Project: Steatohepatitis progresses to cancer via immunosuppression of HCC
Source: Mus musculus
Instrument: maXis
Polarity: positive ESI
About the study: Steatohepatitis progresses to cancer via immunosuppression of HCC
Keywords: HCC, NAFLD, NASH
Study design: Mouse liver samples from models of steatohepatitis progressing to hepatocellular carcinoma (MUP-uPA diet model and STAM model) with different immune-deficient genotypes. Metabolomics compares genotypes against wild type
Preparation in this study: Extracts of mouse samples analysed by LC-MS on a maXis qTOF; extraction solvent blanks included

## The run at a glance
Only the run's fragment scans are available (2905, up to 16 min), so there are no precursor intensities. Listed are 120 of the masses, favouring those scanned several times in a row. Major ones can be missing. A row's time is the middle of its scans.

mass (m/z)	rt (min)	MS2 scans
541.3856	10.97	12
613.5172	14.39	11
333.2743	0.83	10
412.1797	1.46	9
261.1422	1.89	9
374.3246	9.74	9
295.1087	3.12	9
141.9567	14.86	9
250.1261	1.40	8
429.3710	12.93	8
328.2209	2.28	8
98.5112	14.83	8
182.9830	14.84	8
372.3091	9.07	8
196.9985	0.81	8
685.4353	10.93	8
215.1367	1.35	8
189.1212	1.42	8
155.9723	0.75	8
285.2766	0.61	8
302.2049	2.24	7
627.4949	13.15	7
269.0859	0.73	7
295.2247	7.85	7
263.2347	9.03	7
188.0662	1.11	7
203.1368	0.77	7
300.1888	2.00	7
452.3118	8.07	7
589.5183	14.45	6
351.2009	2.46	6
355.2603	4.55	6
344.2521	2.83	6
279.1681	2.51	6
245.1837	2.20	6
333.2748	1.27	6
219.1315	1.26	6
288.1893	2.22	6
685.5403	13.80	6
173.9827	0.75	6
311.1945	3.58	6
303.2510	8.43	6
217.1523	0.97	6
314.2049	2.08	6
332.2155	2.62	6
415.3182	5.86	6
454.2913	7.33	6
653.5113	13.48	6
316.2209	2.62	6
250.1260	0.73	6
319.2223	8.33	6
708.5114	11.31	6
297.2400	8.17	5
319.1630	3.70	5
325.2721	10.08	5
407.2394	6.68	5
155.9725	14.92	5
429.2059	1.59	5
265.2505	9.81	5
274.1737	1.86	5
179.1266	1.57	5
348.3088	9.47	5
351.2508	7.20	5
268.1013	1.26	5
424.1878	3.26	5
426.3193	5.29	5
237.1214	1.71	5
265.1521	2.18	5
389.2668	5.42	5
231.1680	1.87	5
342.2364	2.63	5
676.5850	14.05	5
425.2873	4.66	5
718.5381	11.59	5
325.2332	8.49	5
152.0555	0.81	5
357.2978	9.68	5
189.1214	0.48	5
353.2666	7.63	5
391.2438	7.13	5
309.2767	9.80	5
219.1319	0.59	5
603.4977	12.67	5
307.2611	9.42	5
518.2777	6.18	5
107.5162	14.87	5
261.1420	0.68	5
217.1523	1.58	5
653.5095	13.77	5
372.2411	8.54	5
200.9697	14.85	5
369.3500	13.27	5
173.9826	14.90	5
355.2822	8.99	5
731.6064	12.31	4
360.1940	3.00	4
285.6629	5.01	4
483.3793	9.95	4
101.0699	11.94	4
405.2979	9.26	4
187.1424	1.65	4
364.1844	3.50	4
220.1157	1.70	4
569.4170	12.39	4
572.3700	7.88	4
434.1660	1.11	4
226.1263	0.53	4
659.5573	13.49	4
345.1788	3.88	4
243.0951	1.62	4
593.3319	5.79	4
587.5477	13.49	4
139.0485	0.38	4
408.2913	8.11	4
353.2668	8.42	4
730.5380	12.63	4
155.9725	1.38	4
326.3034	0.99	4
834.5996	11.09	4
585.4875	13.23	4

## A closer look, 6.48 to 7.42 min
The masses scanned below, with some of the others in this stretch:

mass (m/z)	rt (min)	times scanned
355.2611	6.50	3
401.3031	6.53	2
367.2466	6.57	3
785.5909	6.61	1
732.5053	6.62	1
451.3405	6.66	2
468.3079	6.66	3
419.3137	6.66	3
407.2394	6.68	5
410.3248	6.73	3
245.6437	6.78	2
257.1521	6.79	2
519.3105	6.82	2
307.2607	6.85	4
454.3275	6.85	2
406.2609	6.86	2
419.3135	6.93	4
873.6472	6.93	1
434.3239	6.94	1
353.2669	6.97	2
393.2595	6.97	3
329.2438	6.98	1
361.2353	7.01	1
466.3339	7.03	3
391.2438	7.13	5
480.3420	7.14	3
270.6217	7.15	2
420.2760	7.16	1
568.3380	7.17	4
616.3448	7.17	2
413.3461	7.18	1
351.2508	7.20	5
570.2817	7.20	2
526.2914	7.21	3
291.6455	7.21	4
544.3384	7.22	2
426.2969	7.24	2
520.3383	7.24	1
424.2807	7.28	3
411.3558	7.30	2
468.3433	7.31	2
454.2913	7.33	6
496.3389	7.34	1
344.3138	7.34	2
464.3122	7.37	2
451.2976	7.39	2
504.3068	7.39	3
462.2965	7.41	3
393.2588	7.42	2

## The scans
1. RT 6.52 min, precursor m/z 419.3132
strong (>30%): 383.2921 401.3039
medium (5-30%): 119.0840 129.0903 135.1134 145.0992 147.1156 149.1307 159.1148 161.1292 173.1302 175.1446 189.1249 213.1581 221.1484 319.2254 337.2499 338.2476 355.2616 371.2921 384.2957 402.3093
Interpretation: Ion C26H43O4+, likely [M+H]+ of C26H42O4; structure open. Likely class: Steroids and steroid derivatives.

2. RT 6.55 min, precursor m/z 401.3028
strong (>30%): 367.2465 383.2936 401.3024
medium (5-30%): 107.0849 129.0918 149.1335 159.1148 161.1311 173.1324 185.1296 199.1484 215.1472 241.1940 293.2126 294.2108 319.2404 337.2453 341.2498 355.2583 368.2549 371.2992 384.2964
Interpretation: Assigned product ions: 383.2936 C26H39O2+, 355.2583 C24H35O2+. The ion is C26H41O3+.

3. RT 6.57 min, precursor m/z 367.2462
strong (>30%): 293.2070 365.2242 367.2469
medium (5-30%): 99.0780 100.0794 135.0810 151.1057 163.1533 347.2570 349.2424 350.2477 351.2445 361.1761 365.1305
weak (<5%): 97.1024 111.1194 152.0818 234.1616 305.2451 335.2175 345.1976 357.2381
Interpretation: Tentative composition C21H35O5+. A better scan would help confirm this.

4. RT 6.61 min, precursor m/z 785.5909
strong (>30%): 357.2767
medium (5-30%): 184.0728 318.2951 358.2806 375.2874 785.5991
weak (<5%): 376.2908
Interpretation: The ion is C48H81O8+.

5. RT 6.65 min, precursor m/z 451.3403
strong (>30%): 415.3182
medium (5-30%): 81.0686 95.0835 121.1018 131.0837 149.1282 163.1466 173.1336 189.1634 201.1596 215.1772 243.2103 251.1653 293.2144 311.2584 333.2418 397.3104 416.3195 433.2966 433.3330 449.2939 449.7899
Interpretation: The ion is C27H47O5+.
Candidates for C27H46O5 [M+H]+, with the chance of each: COCCOC(=O)CCC(C)C1CCC2C3C(O)CC4CC(O)CCC4(C)C3CCC12C: 0.10; none of these: 0.90

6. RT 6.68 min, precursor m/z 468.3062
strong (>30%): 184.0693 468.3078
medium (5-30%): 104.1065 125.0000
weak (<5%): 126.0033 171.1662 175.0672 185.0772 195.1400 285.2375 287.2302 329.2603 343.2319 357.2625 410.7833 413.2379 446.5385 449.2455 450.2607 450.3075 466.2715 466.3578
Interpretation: Lipid: LPC 14:0 (C22H46NO7P, [M+H]+). The spectrum gives chain length, not branching or attachment site.

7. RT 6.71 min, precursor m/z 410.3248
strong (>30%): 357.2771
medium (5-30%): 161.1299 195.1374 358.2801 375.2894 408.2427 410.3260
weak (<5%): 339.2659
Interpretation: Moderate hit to Deoxycholic acid, CC(CCC(=O)O)C1CCC2C3CCC4CC(O)CCC4(C)C3CC(O)C12C; C24H40O4 as [M+NH4]+. The formula is firmer than the structure. The isomer ChenoDeoxyCholic acid (CC(CCC(=O)O)C1CCC2C3C(O)CC4CC(O)CCC4(C)C3CCC12C) fits about as well.

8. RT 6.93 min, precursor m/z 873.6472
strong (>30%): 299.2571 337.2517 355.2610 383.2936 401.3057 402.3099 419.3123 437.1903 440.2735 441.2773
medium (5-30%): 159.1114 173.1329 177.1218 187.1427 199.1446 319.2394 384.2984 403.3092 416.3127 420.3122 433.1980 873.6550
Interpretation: Tentative composition C52H89O10+. A better scan would help confirm this.

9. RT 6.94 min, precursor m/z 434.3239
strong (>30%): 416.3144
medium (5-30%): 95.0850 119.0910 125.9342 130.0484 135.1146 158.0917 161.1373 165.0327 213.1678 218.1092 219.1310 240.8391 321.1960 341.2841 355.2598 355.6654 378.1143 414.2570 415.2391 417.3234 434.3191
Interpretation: Tentative composition C26H44NO4+.

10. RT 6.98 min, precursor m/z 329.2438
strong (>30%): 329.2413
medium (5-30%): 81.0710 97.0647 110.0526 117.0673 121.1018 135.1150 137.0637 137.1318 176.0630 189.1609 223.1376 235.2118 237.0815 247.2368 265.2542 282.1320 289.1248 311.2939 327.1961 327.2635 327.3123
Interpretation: Tentative composition C22H33O2+. A better scan would help confirm this.

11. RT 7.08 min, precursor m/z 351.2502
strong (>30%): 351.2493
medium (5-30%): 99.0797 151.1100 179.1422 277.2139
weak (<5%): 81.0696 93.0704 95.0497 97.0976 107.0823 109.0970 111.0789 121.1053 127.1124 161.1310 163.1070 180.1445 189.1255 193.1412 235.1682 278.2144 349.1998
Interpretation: Tentative composition C21H35O4+.

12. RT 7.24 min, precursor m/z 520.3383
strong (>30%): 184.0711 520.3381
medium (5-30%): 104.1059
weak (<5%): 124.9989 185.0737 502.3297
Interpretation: Assigned product ions: 184.0711 C5H15NO4P+, 124.9989 C2H6O4P+, 104.1059 C5H14NO+. [M+H]+ of LPC 18:2, C26H50NO7P (rule-based lipid annotation).

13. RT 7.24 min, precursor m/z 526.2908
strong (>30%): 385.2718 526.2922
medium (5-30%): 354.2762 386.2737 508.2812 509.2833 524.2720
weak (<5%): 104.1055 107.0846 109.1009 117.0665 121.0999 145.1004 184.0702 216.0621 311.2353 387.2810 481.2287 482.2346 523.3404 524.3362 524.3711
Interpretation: Peaks explained: 508.2812 C27H43NO6P+, 481.2287 C25H38O7P+, 385.2718 C25H37O3+. The ion is C27H45NO7P+. Likely class: Glycerophospholipids.

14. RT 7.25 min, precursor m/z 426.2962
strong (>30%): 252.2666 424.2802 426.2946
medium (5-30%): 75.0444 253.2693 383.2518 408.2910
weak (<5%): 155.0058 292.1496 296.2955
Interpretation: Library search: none. Candidate ion formulas, none certain: C27H40NO3+, score 0.16. Low-mass fragments fit 75.0444 C3H7O2+.

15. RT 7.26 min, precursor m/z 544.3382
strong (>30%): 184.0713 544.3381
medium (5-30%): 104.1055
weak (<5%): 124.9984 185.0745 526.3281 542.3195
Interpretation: lysophosphatidylcholine; LPC 20:4; C28H50NO7P; [M+H]+. The chain is known only by its carbons and double bonds.

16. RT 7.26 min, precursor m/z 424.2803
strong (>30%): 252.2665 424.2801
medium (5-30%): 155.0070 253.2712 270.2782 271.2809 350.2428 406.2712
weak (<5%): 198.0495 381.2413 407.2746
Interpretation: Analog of LPE O-16:1; mass difference -14.0157, -CH2. Likely C20H42NO6P, observed as [M+H]+. Treat the relationship as a lead only.

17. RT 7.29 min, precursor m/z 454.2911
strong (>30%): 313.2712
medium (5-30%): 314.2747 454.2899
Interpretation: [M+H]+ of LPE 16:0, C21H44NO7P (rule-based lipid annotation).

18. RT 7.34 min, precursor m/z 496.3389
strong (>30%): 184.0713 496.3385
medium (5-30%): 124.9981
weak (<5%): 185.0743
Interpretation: The ion is C24H51NO7P+.

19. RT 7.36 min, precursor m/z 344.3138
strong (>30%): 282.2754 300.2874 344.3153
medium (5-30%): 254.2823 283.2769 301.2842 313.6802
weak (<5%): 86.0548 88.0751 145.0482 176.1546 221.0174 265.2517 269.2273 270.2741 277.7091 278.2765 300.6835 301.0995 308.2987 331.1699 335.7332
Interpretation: The ion is C20H42NO3+.

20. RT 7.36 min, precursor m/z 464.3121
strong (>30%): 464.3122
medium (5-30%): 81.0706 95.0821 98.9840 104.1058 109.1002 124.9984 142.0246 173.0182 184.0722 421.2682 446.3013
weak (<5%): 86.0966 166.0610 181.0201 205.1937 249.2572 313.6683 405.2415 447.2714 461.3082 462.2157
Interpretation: Peaks explained: 446.3013 C23H45NO5P+, 421.2682 C21H42O6P+, 173.0182 C3H10O6P+, 104.1058 C5H14NO+. Tentative composition C23H47NO6P+.

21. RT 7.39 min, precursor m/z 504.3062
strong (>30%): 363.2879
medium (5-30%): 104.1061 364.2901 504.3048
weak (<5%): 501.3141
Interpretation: Fragments are those of a lysophosphatidylethanolamine. Mass fits LPE 20:3, C25H46NO7P, as [M+H]+.

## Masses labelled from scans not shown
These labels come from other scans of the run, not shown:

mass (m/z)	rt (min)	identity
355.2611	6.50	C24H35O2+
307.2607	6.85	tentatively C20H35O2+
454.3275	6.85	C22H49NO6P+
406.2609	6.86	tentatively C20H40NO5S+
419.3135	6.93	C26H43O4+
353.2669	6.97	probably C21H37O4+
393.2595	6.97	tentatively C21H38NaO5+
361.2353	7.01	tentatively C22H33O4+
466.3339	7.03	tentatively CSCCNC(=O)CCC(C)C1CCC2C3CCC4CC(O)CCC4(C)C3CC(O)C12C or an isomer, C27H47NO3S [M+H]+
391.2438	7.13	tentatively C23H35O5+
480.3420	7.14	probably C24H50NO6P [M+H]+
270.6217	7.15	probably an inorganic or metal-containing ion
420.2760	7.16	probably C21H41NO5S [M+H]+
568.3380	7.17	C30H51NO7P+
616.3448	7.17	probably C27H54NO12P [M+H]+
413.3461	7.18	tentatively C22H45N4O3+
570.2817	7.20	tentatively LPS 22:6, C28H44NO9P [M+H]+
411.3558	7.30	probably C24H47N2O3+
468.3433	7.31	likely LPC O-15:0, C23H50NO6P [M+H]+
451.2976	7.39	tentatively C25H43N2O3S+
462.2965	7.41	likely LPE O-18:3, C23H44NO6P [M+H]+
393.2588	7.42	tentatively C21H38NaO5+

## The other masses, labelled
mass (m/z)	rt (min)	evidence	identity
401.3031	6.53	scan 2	C26H41O3+
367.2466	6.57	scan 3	tentatively C21H35O5+
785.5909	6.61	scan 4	C48H81O8+
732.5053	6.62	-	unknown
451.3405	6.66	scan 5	C27H47O5+
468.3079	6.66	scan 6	LPC 14:0, C22H46NO7P [M+H]+
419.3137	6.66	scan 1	probably C26H42O4 [M+H]+
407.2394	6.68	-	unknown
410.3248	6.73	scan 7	tentatively Deoxycholic acid or an isomer, C24H40O4 [M+NH4]+
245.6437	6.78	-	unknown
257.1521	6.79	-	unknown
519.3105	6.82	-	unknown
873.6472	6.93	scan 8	tentatively C52H89O10+
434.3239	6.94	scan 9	tentatively C26H44NO4+
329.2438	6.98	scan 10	tentatively C22H33O2+
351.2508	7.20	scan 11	tentatively C21H35O4+
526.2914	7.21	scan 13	C27H45NO7P+
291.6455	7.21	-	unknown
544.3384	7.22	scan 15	LPC 20:4, C28H50NO7P [M+H]+
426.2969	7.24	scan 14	unknown
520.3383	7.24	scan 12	LPC 18:2, C26H50NO7P [M+H]+
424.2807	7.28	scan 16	probably C20H42NO6P [M+H]+
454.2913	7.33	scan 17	LPE 16:0, C21H44NO7P [M+H]+
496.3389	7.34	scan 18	C24H51NO7P+
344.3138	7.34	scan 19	C20H42NO3+
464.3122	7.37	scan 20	tentatively C23H47NO6P+
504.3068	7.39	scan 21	LPE 20:3, C25H46NO7P [M+H]+